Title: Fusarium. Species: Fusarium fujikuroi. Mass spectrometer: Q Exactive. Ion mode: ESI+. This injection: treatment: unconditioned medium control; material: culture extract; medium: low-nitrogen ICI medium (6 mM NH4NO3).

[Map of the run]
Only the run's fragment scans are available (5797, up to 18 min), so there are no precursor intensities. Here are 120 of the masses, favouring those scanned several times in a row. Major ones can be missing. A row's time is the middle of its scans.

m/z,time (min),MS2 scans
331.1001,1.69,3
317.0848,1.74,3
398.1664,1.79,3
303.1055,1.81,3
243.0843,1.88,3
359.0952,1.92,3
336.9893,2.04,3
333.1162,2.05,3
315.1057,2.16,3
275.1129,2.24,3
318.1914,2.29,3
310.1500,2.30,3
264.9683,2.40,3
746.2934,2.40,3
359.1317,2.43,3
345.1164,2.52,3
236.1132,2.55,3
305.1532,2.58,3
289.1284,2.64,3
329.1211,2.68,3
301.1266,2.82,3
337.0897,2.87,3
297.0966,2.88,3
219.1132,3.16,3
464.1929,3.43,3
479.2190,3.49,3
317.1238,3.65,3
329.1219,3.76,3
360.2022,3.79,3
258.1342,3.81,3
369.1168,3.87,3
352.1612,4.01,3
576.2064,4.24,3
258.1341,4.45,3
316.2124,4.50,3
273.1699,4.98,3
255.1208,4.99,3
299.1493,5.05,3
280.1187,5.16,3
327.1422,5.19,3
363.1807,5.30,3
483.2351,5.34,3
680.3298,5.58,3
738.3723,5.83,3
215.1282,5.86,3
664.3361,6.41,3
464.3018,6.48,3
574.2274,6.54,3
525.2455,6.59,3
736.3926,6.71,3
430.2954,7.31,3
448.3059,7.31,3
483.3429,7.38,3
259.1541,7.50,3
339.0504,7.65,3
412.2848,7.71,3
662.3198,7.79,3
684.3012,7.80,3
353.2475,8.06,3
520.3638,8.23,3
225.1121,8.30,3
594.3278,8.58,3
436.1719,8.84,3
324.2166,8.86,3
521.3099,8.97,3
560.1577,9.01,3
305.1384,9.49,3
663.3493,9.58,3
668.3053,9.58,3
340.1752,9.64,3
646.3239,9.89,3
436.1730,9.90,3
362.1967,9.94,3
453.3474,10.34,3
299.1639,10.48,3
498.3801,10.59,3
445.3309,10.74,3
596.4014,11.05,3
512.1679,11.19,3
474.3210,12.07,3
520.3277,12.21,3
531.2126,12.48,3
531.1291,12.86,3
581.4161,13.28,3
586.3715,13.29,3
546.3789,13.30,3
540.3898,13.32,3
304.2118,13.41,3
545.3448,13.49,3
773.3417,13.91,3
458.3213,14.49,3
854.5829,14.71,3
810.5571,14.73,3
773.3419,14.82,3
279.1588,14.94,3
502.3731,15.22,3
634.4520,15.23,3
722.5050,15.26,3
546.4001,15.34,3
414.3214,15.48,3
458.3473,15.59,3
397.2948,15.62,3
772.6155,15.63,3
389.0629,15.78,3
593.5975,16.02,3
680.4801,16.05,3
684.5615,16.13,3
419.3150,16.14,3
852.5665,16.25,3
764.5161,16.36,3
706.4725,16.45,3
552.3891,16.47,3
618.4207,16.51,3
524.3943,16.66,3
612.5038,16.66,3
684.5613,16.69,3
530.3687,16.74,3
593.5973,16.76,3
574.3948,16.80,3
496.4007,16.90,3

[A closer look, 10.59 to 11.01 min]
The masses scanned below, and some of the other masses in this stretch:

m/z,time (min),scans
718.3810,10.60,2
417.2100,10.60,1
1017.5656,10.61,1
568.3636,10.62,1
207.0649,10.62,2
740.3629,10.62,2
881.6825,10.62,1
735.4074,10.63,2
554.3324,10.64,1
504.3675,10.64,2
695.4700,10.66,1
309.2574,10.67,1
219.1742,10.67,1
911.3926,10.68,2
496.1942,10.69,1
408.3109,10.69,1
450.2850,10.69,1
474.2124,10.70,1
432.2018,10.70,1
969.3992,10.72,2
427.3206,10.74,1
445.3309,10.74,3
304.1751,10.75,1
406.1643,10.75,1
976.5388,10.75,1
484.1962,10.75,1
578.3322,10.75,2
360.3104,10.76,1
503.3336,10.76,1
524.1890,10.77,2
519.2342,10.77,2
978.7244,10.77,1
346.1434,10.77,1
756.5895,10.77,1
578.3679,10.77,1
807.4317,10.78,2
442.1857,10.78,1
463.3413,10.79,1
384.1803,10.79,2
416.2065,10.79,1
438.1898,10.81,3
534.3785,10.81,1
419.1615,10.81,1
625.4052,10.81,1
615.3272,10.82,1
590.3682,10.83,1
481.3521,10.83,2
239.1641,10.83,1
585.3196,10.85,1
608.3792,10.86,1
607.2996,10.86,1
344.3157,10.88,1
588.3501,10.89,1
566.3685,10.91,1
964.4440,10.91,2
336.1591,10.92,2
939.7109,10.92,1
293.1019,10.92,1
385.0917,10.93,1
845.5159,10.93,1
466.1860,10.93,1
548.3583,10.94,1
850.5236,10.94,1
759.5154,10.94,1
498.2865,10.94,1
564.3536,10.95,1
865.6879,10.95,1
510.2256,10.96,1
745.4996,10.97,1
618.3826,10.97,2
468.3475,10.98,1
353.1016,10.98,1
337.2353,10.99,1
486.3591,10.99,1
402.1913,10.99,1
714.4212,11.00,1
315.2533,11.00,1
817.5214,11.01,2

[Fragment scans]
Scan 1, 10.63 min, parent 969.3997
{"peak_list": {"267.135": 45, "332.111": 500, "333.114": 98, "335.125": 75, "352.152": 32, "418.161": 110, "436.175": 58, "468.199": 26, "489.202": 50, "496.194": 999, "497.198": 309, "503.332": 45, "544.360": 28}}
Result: Tentative composition C50H62N2NaO16+.
Annotated peaks:
332.111: C15H19NNaO6+

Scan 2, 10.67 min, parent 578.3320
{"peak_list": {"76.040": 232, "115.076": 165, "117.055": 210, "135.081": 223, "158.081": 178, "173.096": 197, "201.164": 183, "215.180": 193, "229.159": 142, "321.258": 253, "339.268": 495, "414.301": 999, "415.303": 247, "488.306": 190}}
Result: Ion C31H48NO9+, likely [M+H]+ of C31H47NO9; structure open.
Annotated peaks:
76.040: C2H6NO2+
115.076: C6H11O2+
117.055: C5H9O3+
135.081: C9H11O+
158.081: C7H12NO3+
173.096: C12H13O+
201.164: C15H21+
215.180: C16H23+
229.159: C16H21O+
321.258: C24H33+
339.268: C24H35O+
414.301: C26H40NO3+

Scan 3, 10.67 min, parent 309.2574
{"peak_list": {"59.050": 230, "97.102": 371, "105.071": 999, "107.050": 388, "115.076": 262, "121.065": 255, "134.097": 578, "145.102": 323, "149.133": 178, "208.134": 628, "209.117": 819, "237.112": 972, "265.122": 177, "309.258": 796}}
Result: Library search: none. No formula scored well. By mass alone: 149.133 C11H17+, 145.102 C11H13+, 107.050 C7H7O+, 105.071 C8H9+, 97.102 C7H13+.

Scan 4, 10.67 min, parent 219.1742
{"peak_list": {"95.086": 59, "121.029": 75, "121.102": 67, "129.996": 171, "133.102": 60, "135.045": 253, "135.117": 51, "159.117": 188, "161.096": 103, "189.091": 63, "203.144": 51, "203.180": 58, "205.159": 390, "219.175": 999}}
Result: The ion is C15H23O+.
Ranked candidates for C15H24O2 [M+H-H2O]+:
2,6-di-tert-butyl-4-methoxyphenol, COc1cc(C(C)(C)C)c(O)c(C(C)(C)C)c1 0.12
3,5-Di-tert-butyl-4-hydroxybenzyl alcohol, CC(C)(C)c1cc(CO)cc(C(C)(C)C)c1O 0.10
other 0.78
Annotated peaks:
95.086: C7H11+
121.102: C9H13+ (loss of C6H10O)
133.102: C10H13+ (loss of C5H10O)
135.117: C10H15+ (loss of C5H8O)
159.117: C12H15+ (loss of C3H8O)
161.096: C11H13O+ (loss of C4H10)
203.144: C14H19O+ (loss of CH4)
205.159: C14H21O+ (loss of CH2)
219.175: C15H23O+ precursor

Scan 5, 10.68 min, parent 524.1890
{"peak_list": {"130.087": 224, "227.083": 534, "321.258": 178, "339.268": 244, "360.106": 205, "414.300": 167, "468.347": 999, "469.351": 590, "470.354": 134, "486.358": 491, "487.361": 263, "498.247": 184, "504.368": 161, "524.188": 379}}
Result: Tentative composition C26H31NNaO9+. Another ion of the same compound would help confirm this. Much of the strong signal is not assigned to this ion.

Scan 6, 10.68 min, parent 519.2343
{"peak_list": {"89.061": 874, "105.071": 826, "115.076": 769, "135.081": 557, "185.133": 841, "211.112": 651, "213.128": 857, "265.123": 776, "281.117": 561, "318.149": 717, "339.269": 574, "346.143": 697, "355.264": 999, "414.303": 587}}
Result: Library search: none. No formula scored well. By mass alone: 115.076 C6H11O2+, 105.071 C8H9+, 89.061 C4H9O2+.

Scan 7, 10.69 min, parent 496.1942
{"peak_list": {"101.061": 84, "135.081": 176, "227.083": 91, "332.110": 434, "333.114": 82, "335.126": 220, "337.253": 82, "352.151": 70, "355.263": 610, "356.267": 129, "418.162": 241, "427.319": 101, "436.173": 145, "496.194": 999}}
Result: Ion C25H31NNaO8+, likely [M+Na]+ of C25H31NO8; structure open. A better scan would help confirm this.
Annotated peaks:
101.061: C5H9O2+
135.081: C9H11O+
332.110: C15H19NNaO6+
335.126: C19H20NaO4+
418.162: C23H25NNaO5+ (loss of C2H6O3)
436.173: C23H27NNaO6+ (loss of C2H4O2)
496.194: C25H31NNaO8+ precursor

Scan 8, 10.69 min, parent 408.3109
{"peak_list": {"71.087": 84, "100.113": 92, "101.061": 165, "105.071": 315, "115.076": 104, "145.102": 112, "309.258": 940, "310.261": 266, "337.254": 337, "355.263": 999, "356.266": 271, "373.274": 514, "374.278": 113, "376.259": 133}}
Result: [M+NH4]+ of C24H38O4; best candidate, uncertain: 12-Ketolithocholic acid, CC(CCC(=O)O)C1CCC2C3CCC4CC(O)CCC4(C)C3CC(=O)C12C.
Ranked candidates for C24H38O4 [M+NH4]+:
12-Ketolithocholic acid, CC(CCC(=O)O)C1CCC2C3CCC4CC(O)CCC4(C)C3CC(=O)C12C 0.55
7beta-Hydroxy-12-oxo-5beta-cholan-24-oic Acid, CC(CCC(=O)O)C1CCC2C3C(O)CC4CCCCC4(C)C3CC(=O)C12C 0.07
3a,7k-chenodeoxy-cholic-acid, CC(CCC(=O)O)C1CCC2C3C(=O)CC4CC(O)CCC4(C)C3CCC12C 0.06
other 0.32
Annotated peaks:
71.087: C5H11+
101.061: C5H9O2+
105.071: C8H9+
115.076: C6H11O2+
145.102: C11H13+
309.258: C23H33+
337.254: C24H33O+
355.263: C24H35O2+ (loss of 2 H2O + NH3)
373.274: C24H37O3+ (loss of H2O + NH3)

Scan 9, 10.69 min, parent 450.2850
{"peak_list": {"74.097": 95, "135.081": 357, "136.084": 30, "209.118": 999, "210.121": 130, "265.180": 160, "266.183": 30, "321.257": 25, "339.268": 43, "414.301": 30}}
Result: Ion C25H40NO6+, likely [M+NH4]+ of C25H36O6; structure open. Class: Benzene and substituted derivatives.
Ranked candidates for C25H36O6 [M+NH4]+:
CCCCOCC(O)COc1ccc(C(C)(C)c2ccc(OCC(O)CO)cc2)cc1 0.46
other 0.54
Annotated peaks:
135.081: C9H11O+
209.118: C12H17O3+
265.180: C16H25O3+
339.268: C24H35O+

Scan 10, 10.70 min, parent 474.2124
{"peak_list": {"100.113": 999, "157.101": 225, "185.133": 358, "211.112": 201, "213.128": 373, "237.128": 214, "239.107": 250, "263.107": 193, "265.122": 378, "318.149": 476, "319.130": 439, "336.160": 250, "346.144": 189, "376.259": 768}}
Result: Tentative composition C25H32NO8+.
Annotated peaks:
100.113: C6H14N+
157.101: C12H13+
185.133: C14H17+
211.112: C15H15O+
213.128: C15H17O+
237.128: C17H17O+
239.107: C16H15O2+
263.107: C18H15O2+
265.122: C18H17O2+
318.149: C18H22O5+•
336.160: C21H22NO3+
346.144: C22H20NO3+

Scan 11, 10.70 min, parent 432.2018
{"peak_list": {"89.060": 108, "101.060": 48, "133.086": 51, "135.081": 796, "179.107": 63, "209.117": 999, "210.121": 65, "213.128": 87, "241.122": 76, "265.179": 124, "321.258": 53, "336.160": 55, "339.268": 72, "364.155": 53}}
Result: Tentative composition C23H30NO7+. Another ion of the same compound would help confirm this.
Annotated peaks:
89.060: C4H9O2+
101.060: C5H9O2+
133.086: C6H13O3+
135.081: C9H11O+
179.107: C11H15O2+
209.117: C12H17O3+
213.128: C15H17O+
241.122: C16H17O2+
265.179: C16H25O3+
336.160: C21H22NO3+
364.155: C22H22NO4+

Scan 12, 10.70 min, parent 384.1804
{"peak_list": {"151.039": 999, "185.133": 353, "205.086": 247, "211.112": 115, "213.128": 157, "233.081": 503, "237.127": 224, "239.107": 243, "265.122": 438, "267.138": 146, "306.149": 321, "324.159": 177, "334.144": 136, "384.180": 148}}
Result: The ion is C22H26NO5+.
Annotated peaks:
151.039: C8H7O3+
185.133: C14H17+
205.086: C12H13O3+
211.112: C15H15O+
213.128: C15H17O+
233.081: C13H13O4+
237.127: C17H17O+
239.107: C16H15O2+
265.122: C18H17O2+
267.138: C18H19O2+
306.149: C20H20NO2+ (loss of C2H6O3)
324.159: C20H22NO3+ (loss of C2H4O2)
334.144: C21H20NO3+
384.180: C22H26NO5+ precursor

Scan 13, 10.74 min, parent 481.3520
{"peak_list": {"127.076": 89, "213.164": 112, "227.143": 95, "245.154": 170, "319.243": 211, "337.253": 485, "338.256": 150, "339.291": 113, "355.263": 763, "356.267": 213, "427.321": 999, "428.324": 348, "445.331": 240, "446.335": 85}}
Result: C28H48O6, [M+H]+: CCC(O)COC(=O)CCC(C)C1CCC2C3C(O)CC4CC(O)CCC4(C)C3CC(O)C12C or an isomer (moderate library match). Could also be CCC(O)COC(=O)CCC(C)C1CCC2C3C(O)C(O)C4CC(O)CCC4(C)C3CCC12C.
Annotated peaks:
127.076: C7H11O2+
213.164: C16H21+
227.143: C16H19O+
245.154: C16H21O2+
427.321: C28H43O3+ (loss of 3 H2O)
445.331: C28H45O4+ (loss of 2 H2O)

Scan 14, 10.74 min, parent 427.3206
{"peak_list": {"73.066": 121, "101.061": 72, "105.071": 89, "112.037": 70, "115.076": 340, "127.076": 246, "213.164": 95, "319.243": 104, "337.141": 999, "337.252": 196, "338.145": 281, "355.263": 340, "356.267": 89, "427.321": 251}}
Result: The ion is C28H43O3+. A better scan would help confirm this.

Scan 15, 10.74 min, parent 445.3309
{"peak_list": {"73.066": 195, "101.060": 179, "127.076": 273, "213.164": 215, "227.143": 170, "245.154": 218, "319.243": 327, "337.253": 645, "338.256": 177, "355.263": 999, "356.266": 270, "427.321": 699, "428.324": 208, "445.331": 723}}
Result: Tentative composition C28H45O4+.
Annotated peaks:
73.066: C4H9O+
101.060: C5H9O2+
127.076: C7H11O2+
213.164: C16H21+
227.143: C16H19O+
245.154: C16H21O2+
355.263: C24H35O2+ (loss of C4H10O2)
427.321: C28H43O3+ (loss of H2O)
445.331: C28H45O4+ precursor

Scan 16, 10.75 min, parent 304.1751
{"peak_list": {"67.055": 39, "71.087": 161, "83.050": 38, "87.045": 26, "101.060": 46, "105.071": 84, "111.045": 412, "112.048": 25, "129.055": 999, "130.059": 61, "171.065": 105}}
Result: Ion C14H26NO6+, likely [M+NH4]+ of C14H22O6; structure open.
Annotated peaks:
71.087: C5H11+
101.060: C5H9O2+
105.071: C8H9+
111.045: C6H7O2+
129.055: C6H9O3+
171.065: C8H11O4+

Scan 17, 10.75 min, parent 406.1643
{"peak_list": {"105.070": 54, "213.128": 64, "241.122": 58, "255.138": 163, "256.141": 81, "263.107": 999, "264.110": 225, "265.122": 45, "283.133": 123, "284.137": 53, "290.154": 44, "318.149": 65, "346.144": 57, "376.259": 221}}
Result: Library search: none. Tentative formulas, best first: C16H28N3O7S+ 0.13. By mass alone: 105.070 C8H9+.

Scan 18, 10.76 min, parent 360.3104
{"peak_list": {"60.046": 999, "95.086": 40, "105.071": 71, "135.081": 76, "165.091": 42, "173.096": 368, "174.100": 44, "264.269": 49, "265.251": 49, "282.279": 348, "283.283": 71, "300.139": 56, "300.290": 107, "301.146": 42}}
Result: The ion is C20H42NO4+.
Annotated peaks:
60.046: C2H6NO+
95.086: C7H11+
105.071: C8H9+
135.081: C9H11O+
165.091: C10H13O2+
264.269: C18H34N+
282.279: C18H36NO+ (loss of C2H6O3)
300.290: C18H38NO2+ (loss of C2H4O2)

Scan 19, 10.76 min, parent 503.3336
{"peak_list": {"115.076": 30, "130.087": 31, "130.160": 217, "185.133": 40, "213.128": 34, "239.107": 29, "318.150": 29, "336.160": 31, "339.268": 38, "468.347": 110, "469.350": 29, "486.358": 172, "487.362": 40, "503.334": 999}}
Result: Elutes with scan 13, and together they fit one molecule, C28H48O6, as [M+H]+ there and [M+Na]+ here. The ion is then C28H48NaO6+.

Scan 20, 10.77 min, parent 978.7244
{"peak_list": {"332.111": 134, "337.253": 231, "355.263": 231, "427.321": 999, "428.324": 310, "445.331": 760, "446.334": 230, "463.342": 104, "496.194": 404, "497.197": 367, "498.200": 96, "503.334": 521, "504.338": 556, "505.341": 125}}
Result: Elutes with scan 13, and the two masses fit one molecule, C28H48O6, as [M+H]+ there and [2M+NH4]+ here. Likely CCC(O)COC(=O)CCC(C)C1CCC2C3C(O)CC4CC(O)CCC4(C)C3CC(O)C12C or a close isomer (C28H48O6, [2M+NH4]+). Class: Steroids and steroid derivatives. Another ion of the same compound would help confirm this.
Annotated peaks:
332.111: C14H20O9+•
337.253: C24H33O+
355.263: C24H35O2+
427.321: C28H43O3+
445.331: C28H45O4+
463.342: C28H47O5+
503.334: C37H43O+
504.338: C37H44O+•

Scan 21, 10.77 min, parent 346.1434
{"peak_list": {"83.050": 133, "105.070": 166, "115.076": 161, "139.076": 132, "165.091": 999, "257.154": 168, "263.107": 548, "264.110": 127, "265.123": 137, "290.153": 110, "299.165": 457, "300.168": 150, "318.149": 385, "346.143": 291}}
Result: The ion is C22H20NO3+. Another ion of the same compound would help confirm this.
Annotated peaks:
83.050: C5H7O+
105.070: C8H9+
115.076: C6H11O2+
139.076: C8H11O2+
165.091: C10H13O2+
263.107: C18H15O2+ (loss of C4H5NO)
265.123: C18H17O2+ (loss of C4H3NO)
318.149: C21H20NO2+ (loss of CO)
346.143: C22H20NO3+ precursor

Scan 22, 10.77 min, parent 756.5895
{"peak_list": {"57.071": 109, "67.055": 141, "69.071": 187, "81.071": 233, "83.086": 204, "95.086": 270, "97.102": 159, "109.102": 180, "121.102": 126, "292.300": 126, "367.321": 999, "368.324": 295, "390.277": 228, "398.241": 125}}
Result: Ion C43H83NO7P+, likely [M+H]+ of C43H82NO7P; structure open. Class: Glycerophospholipids.
Annotated peaks:
57.071: C4H9+
67.055: C5H7+
69.071: C5H9+
81.071: C6H9+
83.086: C6H11+
95.086: C7H11+
97.102: C7H13+
109.102: C8H13+
121.102: C9H13+
292.300: C20H38N+
367.321: C23H43O3+
390.277: C20H41NO4P+

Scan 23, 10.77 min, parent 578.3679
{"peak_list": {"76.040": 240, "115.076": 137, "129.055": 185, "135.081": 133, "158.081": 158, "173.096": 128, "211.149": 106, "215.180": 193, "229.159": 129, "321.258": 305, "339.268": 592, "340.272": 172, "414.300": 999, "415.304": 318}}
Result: Ion C32H52NO8+, likely [M+H]+ of C32H51NO8; structure open. Class: Steroids and steroid derivatives.
Annotated peaks:
76.040: C2H6NO2+
115.076: C6H11O2+
129.055: C6H9O3+
135.081: C9H11O+
158.081: C7H12NO3+
173.096: C12H13O+
211.149: C16H19+
215.180: C16H23+
229.159: C16H21O+
321.258: C24H33+
339.268: C24H35O+
414.300: C26H40NO3+

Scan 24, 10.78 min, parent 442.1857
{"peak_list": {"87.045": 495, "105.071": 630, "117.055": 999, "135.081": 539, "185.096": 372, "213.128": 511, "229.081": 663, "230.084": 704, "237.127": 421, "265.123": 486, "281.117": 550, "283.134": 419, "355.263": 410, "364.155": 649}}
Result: The ion is C24H28NO7+.
Annotated peaks:
87.045: C4H7O2+
105.071: C8H9+
117.055: C5H9O3+
135.081: C9H11O+
185.096: C13H13O+
213.128: C15H17O+
237.127: C17H17O+
265.123: C18H17O2+
281.117: C18H17O3+
283.134: C18H19O3+
364.155: C22H22NO4+ (loss of C2H6O3)

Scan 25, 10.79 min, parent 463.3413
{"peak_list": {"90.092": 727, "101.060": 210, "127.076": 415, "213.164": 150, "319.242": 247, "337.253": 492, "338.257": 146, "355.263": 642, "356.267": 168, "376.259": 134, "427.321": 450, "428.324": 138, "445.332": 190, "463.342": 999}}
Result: Comes out with scan 13, and together they fit one molecule, C28H48O6, as [M+H]+ there and [M+H-H2O]+ here. From this scan alone: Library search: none. No formula scored well. Mass differences fit H2O to 445.332, 2 H2O to 427.321. By mass alone: 101.060 C5H9O2+, 90.092 C4H12NO+.

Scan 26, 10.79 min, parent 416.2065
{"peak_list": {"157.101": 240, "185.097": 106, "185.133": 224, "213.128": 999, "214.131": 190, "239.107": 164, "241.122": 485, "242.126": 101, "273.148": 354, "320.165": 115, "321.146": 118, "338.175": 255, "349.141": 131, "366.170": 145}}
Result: [M+H]+ of C23H29NO6; a weak lead is CC=C(C=C(C)C=C(C)C=CC=C(C)C(=O)C1C(=O)NC2(O)CCOC12)C(=O)OC or something close to it. Class: Prenol lipids.
Ranked candidates for C23H29NO6 [M+H]+:
CC=C(C=C(C)C=C(C)C=CC=C(C)C(=O)C1C(=O)NC2(O)CCOC12)C(=O)OC 0.26
other 0.74
Annotated peaks:
157.101: C12H13+
185.097: C13H13O+
185.133: C14H17+
213.128: C15H17O+
239.107: C16H15O2+
241.122: C16H17O2+
273.148: C17H21O3+
320.165: C21H22NO2+
338.175: C21H24NO3+ (loss of C2H6O3)
366.170: C22H24NO4+

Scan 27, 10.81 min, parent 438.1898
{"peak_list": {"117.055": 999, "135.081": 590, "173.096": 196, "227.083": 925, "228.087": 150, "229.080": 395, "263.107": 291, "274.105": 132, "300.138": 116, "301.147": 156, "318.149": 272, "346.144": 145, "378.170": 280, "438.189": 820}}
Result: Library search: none. No formula scored well. Mass differences fit C2H4O2 to 378.170. By mass alone: 117.055 C5H9O3+.

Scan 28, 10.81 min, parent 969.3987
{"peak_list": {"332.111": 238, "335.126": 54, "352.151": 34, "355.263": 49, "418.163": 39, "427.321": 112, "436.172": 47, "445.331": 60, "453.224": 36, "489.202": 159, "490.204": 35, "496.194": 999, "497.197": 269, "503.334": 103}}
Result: Ion C50H62N2NaO16+, likely [2M+Na]+ of C25H31NO8; structure open. Another ion of the same compound would help confirm this.
Annotated peaks:
332.111: C15H19NNaO6+

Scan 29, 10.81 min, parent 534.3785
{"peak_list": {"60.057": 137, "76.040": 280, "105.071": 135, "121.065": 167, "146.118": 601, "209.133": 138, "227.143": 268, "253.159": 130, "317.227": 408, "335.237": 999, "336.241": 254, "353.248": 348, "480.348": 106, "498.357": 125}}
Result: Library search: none. No formula scored well. Mass differences fit 3 H2O to 480.348. By mass alone: 105.071 C8H9+, 76.040 C2H6NO2+.

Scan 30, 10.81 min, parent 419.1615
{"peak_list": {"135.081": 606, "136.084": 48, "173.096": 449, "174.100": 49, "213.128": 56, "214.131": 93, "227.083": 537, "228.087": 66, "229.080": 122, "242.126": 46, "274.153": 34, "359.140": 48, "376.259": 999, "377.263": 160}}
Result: Ion C23H28ClO5+, likely [M+H]+ of C23H27ClO5; structure open. Class: Benzene and substituted derivatives.
Annotated peaks:
135.081: C9H11O+
173.096: C12H13O+
213.128: C15H17O+
227.083: C12H16ClO2+
359.140: C21H24ClO3+ (loss of C2H4O2)

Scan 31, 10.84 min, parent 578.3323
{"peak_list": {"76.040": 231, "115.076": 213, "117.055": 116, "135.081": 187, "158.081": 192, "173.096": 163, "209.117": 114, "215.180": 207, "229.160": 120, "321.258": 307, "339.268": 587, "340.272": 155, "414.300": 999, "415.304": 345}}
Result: Ion C31H48NO9+, likely [M+H]+ of C31H47NO9; structure open. Class: Steroids and steroid derivatives.
Annotated peaks:
76.040: C2H6NO2+
115.076: C6H11O2+
117.055: C5H9O3+
135.081: C9H11O+
158.081: C7H12NO3+
173.096: C12H13O+
209.117: C12H17O3+
215.180: C16H23+
229.160: C16H21O+
321.258: C24H33+
339.268: C24H35O+
414.300: C26H40NO3+

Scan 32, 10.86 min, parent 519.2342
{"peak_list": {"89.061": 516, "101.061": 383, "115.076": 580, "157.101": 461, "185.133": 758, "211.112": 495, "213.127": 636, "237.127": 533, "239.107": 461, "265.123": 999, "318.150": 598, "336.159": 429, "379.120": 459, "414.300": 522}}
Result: Tentative composition C26H35N2O9+. Another ion of the same compound would help confirm this.
Annotated peaks:
89.061: C4H9O2+
101.061: C5H9O2+
115.076: C6H11O2+
157.101: C12H13+
185.133: C14H17+
211.112: C15H15O+
213.127: C15H17O+
237.127: C17H17O+
239.107: C16H15O2+
265.123: C18H17O2+
336.159: C21H22NO3+

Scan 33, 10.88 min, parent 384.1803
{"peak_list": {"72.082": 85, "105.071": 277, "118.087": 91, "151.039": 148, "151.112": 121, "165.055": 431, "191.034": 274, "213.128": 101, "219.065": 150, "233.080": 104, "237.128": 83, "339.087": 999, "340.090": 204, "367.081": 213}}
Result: The ion is C22H26NO5+. A better scan would help confirm this.

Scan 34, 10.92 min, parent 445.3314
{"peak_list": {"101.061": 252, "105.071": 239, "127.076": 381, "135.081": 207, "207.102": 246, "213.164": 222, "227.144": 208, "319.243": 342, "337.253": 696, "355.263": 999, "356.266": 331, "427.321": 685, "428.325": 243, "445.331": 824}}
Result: Elutes with scan 20, and together they fit one molecule, C28H48O6, as [2M+NH4]+ there and [M+H-2H2O]+ here. The ion is then C28H45O4+.
Ranked candidates for C28H48O6 [M+H-2H2O]+:
CCC(O)COC(=O)CCC(C)C1CCC2C3C(O)CC4CC(O)CCC4(C)C3CC(O)C12C 0.07
CC(O)C(C)OC(=O)CCC(C)C1CCC2C3C(O)CC4CC(O)CCC4(C)C3CC(O)C12C 0.07
CCC(CO)OC(=O)CCC(C)C1CCC2C3C(O)CC4CC(O)CCC4(C)C3CC(O)C12C 0.05
other 0.81
Annotated peaks:
101.061: C5H9O2+
105.071: C8H9+
127.076: C7H11O2+
135.081: C9H11O+
207.102: C12H15O3+
213.164: C16H21+
227.144: C16H19O+
355.263: C24H35O2+ (loss of C4H10O2)
427.321: C28H43O3+ (loss of H2O)
445.331: C28H45O4+ precursor

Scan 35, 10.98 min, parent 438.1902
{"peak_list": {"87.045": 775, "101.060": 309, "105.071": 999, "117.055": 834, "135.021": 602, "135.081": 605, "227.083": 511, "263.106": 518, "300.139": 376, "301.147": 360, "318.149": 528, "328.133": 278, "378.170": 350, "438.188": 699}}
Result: Ion C25H28NO6+, likely [M+H]+ of C25H27NO6; structure open. A better scan would help confirm this.
Annotated peaks:
87.045: C4H7O2+
101.060: C5H9O2+
105.071: C8H9+
117.055: C5H9O3+
135.081: C9H11O+
263.106: C18H15O2+
300.139: C21H18NO+
301.147: C21H19NO+•
318.149: C21H20NO2+
328.133: C22H18NO2+
378.170: C23H24NO4+ (loss of C2H4O2)
438.188: C25H28NO6+ precursor

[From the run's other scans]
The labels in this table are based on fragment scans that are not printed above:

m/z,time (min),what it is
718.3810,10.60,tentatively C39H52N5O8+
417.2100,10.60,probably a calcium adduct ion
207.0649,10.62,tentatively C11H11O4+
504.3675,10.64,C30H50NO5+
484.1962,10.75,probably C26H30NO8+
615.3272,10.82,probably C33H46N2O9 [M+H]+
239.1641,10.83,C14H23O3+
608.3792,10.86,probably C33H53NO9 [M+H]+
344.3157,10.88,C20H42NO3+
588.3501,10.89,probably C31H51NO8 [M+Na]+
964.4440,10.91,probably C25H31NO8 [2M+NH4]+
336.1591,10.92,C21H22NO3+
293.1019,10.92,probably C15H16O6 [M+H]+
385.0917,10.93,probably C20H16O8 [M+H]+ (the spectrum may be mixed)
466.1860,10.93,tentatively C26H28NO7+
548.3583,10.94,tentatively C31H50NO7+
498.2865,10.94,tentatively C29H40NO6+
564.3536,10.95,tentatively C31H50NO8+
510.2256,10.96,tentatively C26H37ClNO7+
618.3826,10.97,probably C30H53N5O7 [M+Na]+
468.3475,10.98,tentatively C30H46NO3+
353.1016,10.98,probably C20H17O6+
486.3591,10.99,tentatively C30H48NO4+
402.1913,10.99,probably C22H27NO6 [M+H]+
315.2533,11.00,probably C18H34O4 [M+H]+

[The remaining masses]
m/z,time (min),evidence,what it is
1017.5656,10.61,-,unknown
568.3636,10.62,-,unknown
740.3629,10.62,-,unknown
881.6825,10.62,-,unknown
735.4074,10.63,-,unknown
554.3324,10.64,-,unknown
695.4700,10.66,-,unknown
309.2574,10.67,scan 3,unknown
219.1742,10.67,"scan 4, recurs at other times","C15H23O+ (perhaps background, or a peak's tail)"
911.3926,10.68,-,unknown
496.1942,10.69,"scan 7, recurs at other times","probably C25H31NO8 [M+Na]+ (perhaps background, or a peak's tail)"
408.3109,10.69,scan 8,"tentatively 12-Ketolithocholic acid, C24H38O4 [M+NH4]+"
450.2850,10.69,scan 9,probably C25H36O6 [M+NH4]+
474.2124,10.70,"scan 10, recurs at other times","tentatively C25H32NO8+ (perhaps background, or a peak's tail)"
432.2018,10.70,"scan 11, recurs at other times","tentatively C23H30NO7+ (perhaps background, or a peak's tail)"
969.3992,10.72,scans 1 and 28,probably C25H31NO8 [2M+Na]+
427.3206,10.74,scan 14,probably C28H43O3+
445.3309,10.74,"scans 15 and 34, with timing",probably [M+H-2H2O]+ of the molecule that gives 978.7244 (C28H48O6)
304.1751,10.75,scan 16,probably C14H22O6 [M+NH4]+
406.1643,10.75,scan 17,unknown
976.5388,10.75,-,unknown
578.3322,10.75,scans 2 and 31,probably C31H47NO9 [M+H]+
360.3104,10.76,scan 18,C20H42NO4+
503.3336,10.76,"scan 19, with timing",probably [M+Na]+ of the molecule that gives 978.7244 (C28H48O6)
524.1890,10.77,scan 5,tentatively C26H31NNaO9+ (the spectrum may be mixed)
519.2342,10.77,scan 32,tentatively C26H35N2O9+
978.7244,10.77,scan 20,"likely CCC(O)COC(=O)CCC(C)C1CCC2C3C(O)CC4CC(O)CCC4(C)C3CC(O)C12C or an isomer, C28H48O6 [2M+NH4]+"
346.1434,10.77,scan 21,probably C22H20NO3+
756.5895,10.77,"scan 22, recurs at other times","probably C43H82NO7P [M+H]+ (perhaps background, or a peak's tail)"
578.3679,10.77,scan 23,probably C32H51NO8 [M+H]+
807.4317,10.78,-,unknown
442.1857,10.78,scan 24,C24H28NO7+
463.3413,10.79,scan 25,unknown
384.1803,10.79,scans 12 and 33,C22H26NO5+
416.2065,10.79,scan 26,"tentatively CC=C(C=C(C)C=C(C)C=CC=C(C)C(=O)C1C(=O)NC2(O)CCOC12)C(=O)OC or an isomer, C23H29NO6 [M+H]+"
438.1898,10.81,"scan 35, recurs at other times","probably C25H27NO6 [M+H]+ (perhaps background, or a peak's tail)"
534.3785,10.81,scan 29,unknown
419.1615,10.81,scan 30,probably C23H27ClO5 [M+H]+
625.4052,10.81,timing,probably [M+NH4]+ of the molecule that gives 608.3792 (C33H53NO9)
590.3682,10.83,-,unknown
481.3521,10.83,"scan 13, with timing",probably [M+H]+ of the molecule that gives 978.7244 (C28H48O6)
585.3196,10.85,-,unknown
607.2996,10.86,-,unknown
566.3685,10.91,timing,probably [M+H]+ of the molecule that gives 588.3501 (C31H51NO8)
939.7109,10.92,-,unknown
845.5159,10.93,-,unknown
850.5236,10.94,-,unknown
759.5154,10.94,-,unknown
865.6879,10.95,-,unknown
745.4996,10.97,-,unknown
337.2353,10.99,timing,probably [M+Na]+ of the molecule that gives 315.2533 (C18H34O4)
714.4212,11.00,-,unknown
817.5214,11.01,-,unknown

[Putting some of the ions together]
- At 10.77 min, 4 masses probably come from one molecule, likely CCC(O)COC(=O)CCC(C)C1CCC2C3C(O)CC4CC(O)CCC4(C)C3CC(O)C12C or an isomer (C28H48O6): 978.7244 [2M+NH4]+, 481.3521 [M+H]+, 503.3336 [M+Na]+ and 445.3309 [M+H-2H2O]+.
- At 10.86 min, 2 masses probably come from one molecule, C33H53NO9: 608.3792 [M+H]+ and 625.4052 [M+NH4]+.
- At 10.89 min, 2 masses probably come from one molecule, C31H51NO8: 588.3501 [M+Na]+ and 566.3685 [M+H]+.
- At 11.00 min, 2 masses probably come from one molecule, C18H34O4: 315.2533 [M+H]+ and 337.2353 [M+Na]+.